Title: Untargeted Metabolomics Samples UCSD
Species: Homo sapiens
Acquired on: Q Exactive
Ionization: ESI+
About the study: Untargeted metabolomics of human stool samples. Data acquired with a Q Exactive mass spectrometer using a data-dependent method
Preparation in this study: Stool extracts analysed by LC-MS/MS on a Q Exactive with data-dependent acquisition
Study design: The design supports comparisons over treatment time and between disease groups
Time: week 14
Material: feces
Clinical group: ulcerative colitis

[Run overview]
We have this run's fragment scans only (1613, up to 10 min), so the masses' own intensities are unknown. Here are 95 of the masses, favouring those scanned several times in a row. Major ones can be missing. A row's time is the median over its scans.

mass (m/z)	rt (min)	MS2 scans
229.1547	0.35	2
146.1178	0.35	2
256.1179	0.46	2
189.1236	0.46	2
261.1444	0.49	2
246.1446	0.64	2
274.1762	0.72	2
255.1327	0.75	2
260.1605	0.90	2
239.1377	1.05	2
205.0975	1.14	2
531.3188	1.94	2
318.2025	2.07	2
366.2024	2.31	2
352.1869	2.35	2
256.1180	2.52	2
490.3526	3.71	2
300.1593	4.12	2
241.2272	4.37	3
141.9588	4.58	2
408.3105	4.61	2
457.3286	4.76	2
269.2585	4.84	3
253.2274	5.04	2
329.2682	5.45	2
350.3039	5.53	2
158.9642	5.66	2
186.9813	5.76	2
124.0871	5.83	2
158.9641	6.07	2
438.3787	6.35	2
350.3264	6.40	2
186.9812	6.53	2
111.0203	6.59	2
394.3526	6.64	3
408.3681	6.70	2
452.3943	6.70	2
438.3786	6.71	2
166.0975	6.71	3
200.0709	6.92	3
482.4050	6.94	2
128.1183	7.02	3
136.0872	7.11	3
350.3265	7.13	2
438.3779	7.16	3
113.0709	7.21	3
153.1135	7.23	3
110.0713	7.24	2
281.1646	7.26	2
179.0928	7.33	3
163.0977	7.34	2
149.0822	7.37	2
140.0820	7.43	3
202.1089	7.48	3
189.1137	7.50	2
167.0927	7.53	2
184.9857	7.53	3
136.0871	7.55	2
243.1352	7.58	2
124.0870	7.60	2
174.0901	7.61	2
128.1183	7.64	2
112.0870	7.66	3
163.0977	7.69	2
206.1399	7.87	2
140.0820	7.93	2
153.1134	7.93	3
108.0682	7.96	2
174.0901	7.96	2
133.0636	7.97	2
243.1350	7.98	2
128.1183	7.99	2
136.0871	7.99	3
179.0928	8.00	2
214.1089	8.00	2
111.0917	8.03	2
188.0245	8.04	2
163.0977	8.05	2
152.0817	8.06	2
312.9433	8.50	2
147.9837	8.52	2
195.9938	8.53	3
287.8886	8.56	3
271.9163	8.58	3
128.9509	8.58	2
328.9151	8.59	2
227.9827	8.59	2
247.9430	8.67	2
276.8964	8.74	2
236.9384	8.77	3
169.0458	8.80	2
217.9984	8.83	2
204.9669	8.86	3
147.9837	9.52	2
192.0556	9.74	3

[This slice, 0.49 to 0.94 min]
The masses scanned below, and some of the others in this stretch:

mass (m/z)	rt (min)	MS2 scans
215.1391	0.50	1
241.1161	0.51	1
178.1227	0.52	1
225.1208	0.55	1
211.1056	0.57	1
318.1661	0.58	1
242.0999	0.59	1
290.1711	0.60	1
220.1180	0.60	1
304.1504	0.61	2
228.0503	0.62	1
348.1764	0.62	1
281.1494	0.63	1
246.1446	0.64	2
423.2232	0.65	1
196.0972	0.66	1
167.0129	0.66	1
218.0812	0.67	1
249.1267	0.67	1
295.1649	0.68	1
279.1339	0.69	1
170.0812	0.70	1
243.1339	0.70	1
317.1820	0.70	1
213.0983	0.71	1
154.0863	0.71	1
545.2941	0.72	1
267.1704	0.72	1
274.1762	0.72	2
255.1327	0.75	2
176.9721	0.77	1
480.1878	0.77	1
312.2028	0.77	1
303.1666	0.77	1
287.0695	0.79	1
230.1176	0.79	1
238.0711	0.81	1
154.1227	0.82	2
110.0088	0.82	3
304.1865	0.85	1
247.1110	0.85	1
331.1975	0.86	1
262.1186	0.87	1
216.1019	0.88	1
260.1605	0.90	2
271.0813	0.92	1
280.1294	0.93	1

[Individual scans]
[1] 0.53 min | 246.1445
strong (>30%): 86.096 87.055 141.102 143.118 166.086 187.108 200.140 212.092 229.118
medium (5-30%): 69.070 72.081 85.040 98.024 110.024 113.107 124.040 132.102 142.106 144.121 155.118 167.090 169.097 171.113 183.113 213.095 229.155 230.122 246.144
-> Ion C10H20N3O4+, likely [M+H]+ of C10H19N3O4; structure open. Estimated probability 0.97. Class: Carboxylic acids and derivatives.
Possible structures for C10H19N3O4 [M+H]+ (probability):
  Asparaginyl-Isoleucine, CCC(C)C(NC(=O)C(N)CC(N)=O)C(=O)O, p=18%
  Asn-Leu, CC(C)CC(NC(=O)C(N)CC(N)=O)C(=O)O, p=4%
  none of these, p=78%
Annotated peaks:
  m/z 69.070 C5H9+
  m/z 72.081 C4H10N+
  m/z 85.040 C3H5N2O+
  m/z 86.096 C5H12N+
  m/z 87.055 C3H7N2O+
  m/z 98.024 C4H4NO2+
  m/z 110.024 C5H4NO2+
  m/z 113.107 C6H13N2+
  m/z 124.040 C6H6NO2+
  m/z 132.102 C6H14NO2+
  m/z 141.102 C7H13N2O+
  m/z 143.118 C7H15N2O+
  m/z 155.118 C8H15N2O+ (C2H5NO3 lost)
  m/z 166.086 C9H12NO2+
  m/z 169.097 C8H13N2O2+ (C2H7NO2 lost)
  m/z 171.113 C8H15N2O2+ (C2H5NO2 lost)
  m/z 183.113 C9H15N2O2+ (CH5NO2 lost)
  m/z 187.108 C8H15N2O3+ (C2H5NO lost)
  m/z 200.140 C9H18N3O2+ (CH2O2 lost)
  m/z 229.118 C10H17N2O4+ (NH3 lost)
  m/z 246.144 C10H20N3O4+ precursor

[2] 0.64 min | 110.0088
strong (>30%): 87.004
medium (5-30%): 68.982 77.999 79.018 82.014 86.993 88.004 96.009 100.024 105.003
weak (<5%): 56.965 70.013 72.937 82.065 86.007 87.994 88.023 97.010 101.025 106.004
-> Reads as magnesium adduct ion (MgC3H4NO2+). Estimated probability 0.94.

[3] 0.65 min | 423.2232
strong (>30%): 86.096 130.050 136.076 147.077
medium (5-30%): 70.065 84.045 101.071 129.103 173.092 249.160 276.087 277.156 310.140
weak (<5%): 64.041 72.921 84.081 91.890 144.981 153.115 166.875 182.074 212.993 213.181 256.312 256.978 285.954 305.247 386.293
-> Tentatively Tyr-Leu-Gln, CC(C)CC(NC(=O)C(N)Cc1ccc(O)cc1)C(=O)NC(CCC(N)=O)C(=O)O or a related isomer (C20H30N4O6, [M+H]+). Estimated probability 0.52. Class: Polypeptides.
Possible structures for C20H30N4O6 [M+H]+ (probability):
  Tyr-Leu-Gln, CC(C)CC(NC(=O)C(N)Cc1ccc(O)cc1)C(=O)NC(CCC(N)=O)C(=O)O, p=18%
  none of these, p=82%
Annotated peaks:
  m/z 70.065 C4H8N+
  m/z 84.045 C4H6NO+
  m/z 86.096 C5H12N+
  m/z 101.071 C4H9N2O+
  m/z 129.103 C6H13N2O+
  m/z 130.050 C5H8NO3+
  m/z 136.076 C8H10NO+
  m/z 147.077 C5H11N2O3+
  m/z 173.092 C7H13N2O3+
  m/z 249.160 C14H21N2O2+
  m/z 276.087 C14H14NO5+
  m/z 277.156 C15H21N2O3+
  m/z 310.140 C14H20N3O5+

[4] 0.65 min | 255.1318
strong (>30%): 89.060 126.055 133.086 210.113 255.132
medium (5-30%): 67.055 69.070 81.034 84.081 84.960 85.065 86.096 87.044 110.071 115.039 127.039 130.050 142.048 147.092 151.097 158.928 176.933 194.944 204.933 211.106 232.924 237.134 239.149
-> Best ion formula, uncertain: C10H20N2NaO4+. This scan alone may not settle the call. Estimated probability 0.74.
Annotated peaks:
  m/z 67.055 C5H7+
  m/z 69.070 C5H9+
  m/z 81.034 C5H5O+
  m/z 84.081 C5H10N+
  m/z 85.065 C5H9O+
  m/z 86.096 C5H12N+
  m/z 87.044 C4H7O2+
  m/z 89.060 C4H9O2+
  m/z 115.039 C5H7O3+
  m/z 126.055 C6H8NO2+
  m/z 127.039 C6H7O3+
  m/z 130.050 C5H8NO3+
  m/z 133.086 C6H13O3+
  m/z 142.048 C4H9NNaO3+
  m/z 147.092 C9H11N2+
  m/z 151.097 C6H15O4+
  m/z 211.106 C8H16N2NaO3+ (C2H4O lost)
  m/z 255.132 C10H20N2NaO4+ precursor

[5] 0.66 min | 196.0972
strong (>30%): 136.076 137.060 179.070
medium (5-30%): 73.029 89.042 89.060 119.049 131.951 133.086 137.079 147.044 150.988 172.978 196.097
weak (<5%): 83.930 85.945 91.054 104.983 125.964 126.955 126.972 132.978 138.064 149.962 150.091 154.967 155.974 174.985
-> Likely Tyrosine methyl ester, COC(=O)C(N)Cc1ccc(O)cc1 (C10H13NO3, [M+H]+). Estimated probability 0.73. Class: Carboxylic acids and derivatives.
Possible structures for C10H13NO3 [M+H]+ (probability):
  Tyrosine methyl ester, COC(=O)C(N)Cc1ccc(O)cc1, p=73%
  none of these, p=27%
Annotated peaks:
  m/z 73.029 C3H5O2+
  m/z 89.060 C4H9O2+
  m/z 119.049 C8H7O+ (C2H7NO2 lost)
  m/z 136.076 C8H10NO+ tyrosine immonium
  m/z 137.060 C8H9O2+ (C2H5NO lost)
  m/z 147.044 C9H7O2+
  m/z 179.070 C10H11O3+ (NH3 lost)
  m/z 196.097 C10H14NO3+ precursor

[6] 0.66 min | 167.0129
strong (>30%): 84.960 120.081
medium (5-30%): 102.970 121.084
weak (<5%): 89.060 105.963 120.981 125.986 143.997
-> Reads as calcium adduct ion (CaC5H7N2O2+). Estimated probability 0.86.

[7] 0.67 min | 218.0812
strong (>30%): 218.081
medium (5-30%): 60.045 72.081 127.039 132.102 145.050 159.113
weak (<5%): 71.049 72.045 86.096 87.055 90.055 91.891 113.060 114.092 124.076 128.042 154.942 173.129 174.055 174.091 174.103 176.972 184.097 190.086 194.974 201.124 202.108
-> Low-mass fragments fit 60.045 C2H6NO+. No formula scored well. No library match.

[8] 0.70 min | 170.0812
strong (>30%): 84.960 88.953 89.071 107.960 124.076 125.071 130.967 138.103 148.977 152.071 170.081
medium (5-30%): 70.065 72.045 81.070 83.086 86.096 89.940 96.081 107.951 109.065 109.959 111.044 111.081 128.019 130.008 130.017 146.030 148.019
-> Best ion formula, uncertain: C8H12NO3+. Some main peaks are unassigned, so the spectrum may be mixed.

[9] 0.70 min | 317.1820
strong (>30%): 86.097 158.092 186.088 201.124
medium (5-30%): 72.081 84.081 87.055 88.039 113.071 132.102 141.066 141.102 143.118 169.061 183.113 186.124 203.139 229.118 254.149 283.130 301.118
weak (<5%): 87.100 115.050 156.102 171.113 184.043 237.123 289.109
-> Ion C13H25N4O5+, likely [M+H]+ of C13H24N4O5; structure open. Estimated probability 0.89.
Annotated peaks:
  m/z 72.081 C4H10N+
  m/z 84.081 C5H10N+
  m/z 86.097 C5H12N+
  m/z 87.055 C3H7N2O+
  m/z 88.039 C3H6NO2+
  m/z 113.071 C5H9N2O+
  m/z 115.050 C4H7N2O2+
  m/z 132.102 C6H14NO2+
  m/z 141.066 C6H9N2O2+
  m/z 141.102 C7H13N2O+
  m/z 143.118 C7H15N2O+
  m/z 156.102 C8H14NO2+
  m/z 158.092 C6H12N3O2+
  m/z 169.061 C7H9N2O3+
  m/z 171.113 C8H15N2O2+
  m/z 183.113 C9H15N2O2+
  m/z 186.088 C7H12N3O3+
  m/z 186.124 C8H16N3O2+
  m/z 201.124 C9H17N2O3+
  m/z 203.139 C9H19N2O3+
  m/z 229.118 C10H17N2O4+ (C3H8N2O lost)
  m/z 237.123 C12H17N2O3+
  m/z 254.149 C12H20N3O3+ (CH5NO2 lost)

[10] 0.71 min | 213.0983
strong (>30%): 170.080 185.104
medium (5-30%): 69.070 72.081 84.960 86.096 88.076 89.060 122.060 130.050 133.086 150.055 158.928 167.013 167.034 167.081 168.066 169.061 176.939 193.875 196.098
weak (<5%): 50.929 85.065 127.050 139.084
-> Best ion formula, uncertain: C8H13N4O3+. Estimated probability 0.55.
Annotated peaks:
  m/z 69.070 C5H9+
  m/z 72.081 C4H10N+
  m/z 85.065 C5H9O+
  m/z 86.096 C5H12N+
  m/z 88.076 C4H10NO+
  m/z 89.060 C4H9O2+
  m/z 122.060 C7H8NO+ (CH5N3O2 lost)
  m/z 127.050 C5H7N2O2+ (C3H6N2O lost)
  m/z 130.050 C5H8NO3+ (C3H5N3 lost)
  m/z 169.061 C7H9N2O3+ (CH4N2 lost)
  m/z 170.080 C6H10N4O2+•
  m/z 185.104 C7H13N4O2+ (CO lost)

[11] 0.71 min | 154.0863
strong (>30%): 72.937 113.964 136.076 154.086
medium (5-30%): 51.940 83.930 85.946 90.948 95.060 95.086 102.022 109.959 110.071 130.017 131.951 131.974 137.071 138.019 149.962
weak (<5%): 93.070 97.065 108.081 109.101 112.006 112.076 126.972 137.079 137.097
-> Ion formula C8H12NO2+; adduct and structure open. This scan alone may not settle the call.

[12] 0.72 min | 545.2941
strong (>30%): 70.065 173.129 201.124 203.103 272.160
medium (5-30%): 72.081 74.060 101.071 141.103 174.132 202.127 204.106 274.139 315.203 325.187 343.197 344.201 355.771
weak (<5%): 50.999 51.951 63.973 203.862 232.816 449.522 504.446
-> Ion C23H41N6O9+, likely [M+H]+ of C23H40N6O9; structure open. Estimated probability 0.87.
Possible structures for C23H40N6O9 [M+H]+ (probability):
  CC(NC(=O)C(NC(=O)C(N)C(C)O)C(C)C)C(=O)NC(C)C(=O)N1CCCC1C(=O)NC(CO)C(=O)O, p=46%
  none of these, p=54%
Annotated peaks:
  m/z 70.065 C4H8N+
  m/z 72.081 C4H10N+
  m/z 74.060 C3H8NO+
  m/z 101.071 C4H9N2O+
  m/z 141.103 C7H13N2O+
  m/z 173.129 C8H17N2O2+
  m/z 201.124 C9H17N2O3+
  m/z 203.103 C8H15N2O4+
  m/z 272.160 C12H22N3O4+
  m/z 315.203 C14H27N4O4+

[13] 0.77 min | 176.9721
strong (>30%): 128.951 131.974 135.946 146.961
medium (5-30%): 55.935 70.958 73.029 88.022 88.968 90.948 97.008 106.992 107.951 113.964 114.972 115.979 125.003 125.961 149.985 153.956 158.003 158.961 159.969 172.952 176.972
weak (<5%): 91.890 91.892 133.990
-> Reads as inorganic or metal-containing ion. Estimated probability 0.80.

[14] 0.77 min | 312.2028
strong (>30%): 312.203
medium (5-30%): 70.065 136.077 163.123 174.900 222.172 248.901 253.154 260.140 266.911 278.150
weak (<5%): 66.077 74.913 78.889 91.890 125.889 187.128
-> Low-mass fragments fit 163.123 C10H15N2+, 70.065 C4H8N+. Possible markers: 70.065 (proline immonium). Tentative formulas, best first: C14H26N5O3+ 0.13. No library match.

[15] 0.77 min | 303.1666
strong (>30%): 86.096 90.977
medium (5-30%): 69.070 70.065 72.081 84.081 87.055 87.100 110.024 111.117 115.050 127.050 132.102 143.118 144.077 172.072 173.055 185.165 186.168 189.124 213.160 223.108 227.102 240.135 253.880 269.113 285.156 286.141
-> Ion C12H23N4O5+, likely [M+H]+ of C12H22N4O5; structure open. Estimated probability 0.98.
Possible structures for C12H22N4O5 [M+H]+ (probability):
  Asn-Gly-Ile, CCC(C)C(NC(=O)CNC(=O)C(N)CC(N)=O)C(=O)O, p=11%
  Asn-Gly-Leu, CC(C)CC(NC(=O)CNC(=O)C(N)CC(N)=O)C(=O)O, p=6%
  none of these, p=83%
Annotated peaks:
  m/z 69.070 C5H9+
  m/z 70.065 C4H8N+
  m/z 72.081 C4H10N+
  m/z 84.081 C5H10N+
  m/z 86.096 C5H12N+
  m/z 87.055 C3H7N2O+
  m/z 110.024 C5H4NO2+
  m/z 111.117 C8H15+
  m/z 115.050 C4H7N2O2+
  m/z 127.050 C5H7N2O2+
  m/z 132.102 C6H14NO2+
  m/z 143.118 C7H15N2O+
  m/z 144.077 C5H10N3O2+
  m/z 172.072 C6H10N3O3+
  m/z 173.055 C6H9N2O4+
  m/z 185.165 C10H21N2O+
  m/z 189.124 C8H17N2O3+
  m/z 213.160 C11H21N2O2+ (CH2N2O3 lost)
  m/z 223.108 C11H15N2O3+
  m/z 227.102 C10H15N2O4+ (C2H8N2O lost)
  m/z 240.135 C11H18N3O3+ (CH5NO2 lost)
  m/z 285.156 C12H21N4O4+ (H2O lost)
  m/z 286.141 C12H20N3O5+ (NH3 lost)

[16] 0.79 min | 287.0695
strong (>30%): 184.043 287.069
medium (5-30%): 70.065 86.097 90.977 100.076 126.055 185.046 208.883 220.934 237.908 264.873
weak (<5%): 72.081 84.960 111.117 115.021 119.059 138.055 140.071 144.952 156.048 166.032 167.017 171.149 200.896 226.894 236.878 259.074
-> Ion C11H15N2O5S+, likely [M+H]+ of C11H14N2O5S; structure open. This scan alone may not settle the call. Estimated probability 0.75.
Annotated peaks:
  m/z 70.065 C4H8N+
  m/z 86.097 C5H12N+
  m/z 100.076 C5H10NO+
  m/z 115.021 C5H7OS+
  m/z 126.055 C6H8NO2+
  m/z 156.048 C7H10NOS+
  m/z 184.043 C8H10NO2S+
  m/z 287.069 C11H15N2O5S+ precursor

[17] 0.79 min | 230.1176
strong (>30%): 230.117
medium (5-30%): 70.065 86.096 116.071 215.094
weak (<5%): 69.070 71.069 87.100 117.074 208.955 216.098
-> Ion C14H16NO2+, likely [M+H]+ of C14H15NO2; structure open. Estimated probability 0.94.
Possible structures for C14H15NO2 [M+H]+ (probability):
  5-methoxy-2,3,4,10-tetrahydro-1H-acridin-9-one, COc1cccc2c(=O)c3c([nH]c12)CCCC3, p=11%
  6-methoxy-2,4-dimethyl-2,3-dihydrofuro[3,2-c]quinoline, COc1cccc2c3c(c(C)nc12)CC(C)O3, p=6%
  none of these, p=83%
Annotated peaks:
  m/z 70.065 C4H8N+
  m/z 116.071 C5H10NO2+
  m/z 215.094 C13H13NO2+•
  m/z 230.117 C14H16NO2+ precursor

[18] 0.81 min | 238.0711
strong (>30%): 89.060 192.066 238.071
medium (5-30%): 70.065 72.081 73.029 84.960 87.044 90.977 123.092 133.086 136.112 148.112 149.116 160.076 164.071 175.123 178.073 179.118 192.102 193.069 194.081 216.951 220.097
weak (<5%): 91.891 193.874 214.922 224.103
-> Ion C11H12NO5+, likely [M+H]+ of C11H11NO5; structure open.

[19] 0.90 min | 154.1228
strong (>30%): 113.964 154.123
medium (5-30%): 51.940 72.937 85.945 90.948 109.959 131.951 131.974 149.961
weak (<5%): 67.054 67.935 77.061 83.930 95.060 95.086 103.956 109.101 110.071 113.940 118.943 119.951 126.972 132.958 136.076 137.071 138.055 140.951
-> Reads as inorganic or metal-containing ion. Estimated probability 0.80.

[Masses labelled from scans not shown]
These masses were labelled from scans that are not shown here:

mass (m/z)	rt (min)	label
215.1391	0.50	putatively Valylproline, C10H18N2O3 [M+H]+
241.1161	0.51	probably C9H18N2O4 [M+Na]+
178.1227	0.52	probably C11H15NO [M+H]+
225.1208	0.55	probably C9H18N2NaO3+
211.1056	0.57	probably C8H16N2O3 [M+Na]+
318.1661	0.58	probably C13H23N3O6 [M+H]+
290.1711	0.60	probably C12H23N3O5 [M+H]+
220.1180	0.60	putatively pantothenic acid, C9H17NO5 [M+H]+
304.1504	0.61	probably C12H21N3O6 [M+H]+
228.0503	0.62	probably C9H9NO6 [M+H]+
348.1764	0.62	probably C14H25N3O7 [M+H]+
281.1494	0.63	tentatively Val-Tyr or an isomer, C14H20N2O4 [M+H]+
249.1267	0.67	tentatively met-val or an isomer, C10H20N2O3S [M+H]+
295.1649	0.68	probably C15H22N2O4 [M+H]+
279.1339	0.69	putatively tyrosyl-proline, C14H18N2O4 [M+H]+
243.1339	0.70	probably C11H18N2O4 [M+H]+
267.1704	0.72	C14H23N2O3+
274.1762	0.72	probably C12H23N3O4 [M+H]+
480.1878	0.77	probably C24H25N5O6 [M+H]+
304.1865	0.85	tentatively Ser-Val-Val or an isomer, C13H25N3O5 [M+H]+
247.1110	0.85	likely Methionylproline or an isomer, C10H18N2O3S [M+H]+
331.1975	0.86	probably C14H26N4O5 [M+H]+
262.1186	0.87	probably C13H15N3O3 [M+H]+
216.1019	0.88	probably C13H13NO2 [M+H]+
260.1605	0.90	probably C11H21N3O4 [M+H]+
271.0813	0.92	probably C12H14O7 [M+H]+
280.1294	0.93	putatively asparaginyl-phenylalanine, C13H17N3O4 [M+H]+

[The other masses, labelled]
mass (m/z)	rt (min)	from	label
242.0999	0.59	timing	probably [M+Na]+ of the molecule that gives 220.1180 (putatively pantothenic acid)
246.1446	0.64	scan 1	probably C10H19N3O4 [M+H]+
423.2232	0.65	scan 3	tentatively Tyr-Leu-Gln or an isomer, C20H30N4O6 [M+H]+
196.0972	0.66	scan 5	likely Tyrosine methyl ester, C10H13NO3 [M+H]+
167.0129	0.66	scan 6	probably a calcium adduct ion
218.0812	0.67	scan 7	unassigned
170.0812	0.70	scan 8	tentatively C8H12NO3+ (the spectrum may be mixed)
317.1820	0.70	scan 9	probably C13H24N4O5 [M+H]+
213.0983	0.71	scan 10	tentatively C8H13N4O3+
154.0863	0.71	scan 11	probably C8H12NO2+
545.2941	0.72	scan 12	probably C23H40N6O9 [M+H]+
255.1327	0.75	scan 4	tentatively C10H20N2NaO4+
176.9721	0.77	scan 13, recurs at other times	probably an inorganic or metal-containing ion (perhaps background, or a peak's tail)
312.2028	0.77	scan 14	unassigned
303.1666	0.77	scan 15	probably C12H22N4O5 [M+H]+
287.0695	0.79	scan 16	probably C11H14N2O5S [M+H]+
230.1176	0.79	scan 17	probably C14H15NO2 [M+H]+
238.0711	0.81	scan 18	probably C11H11NO5 [M+H]+
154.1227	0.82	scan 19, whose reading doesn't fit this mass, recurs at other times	unassigned (perhaps background, or a peak's tail)
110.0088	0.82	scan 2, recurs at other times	probably a magnesium adduct ion (perhaps background, or a peak's tail)

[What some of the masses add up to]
- At 0.60 min, 2 masses probably come from one molecule, putatively pantothenic acid (C9H17NO5): 220.1180 [M+H]+ and 242.0999 [M+Na]+.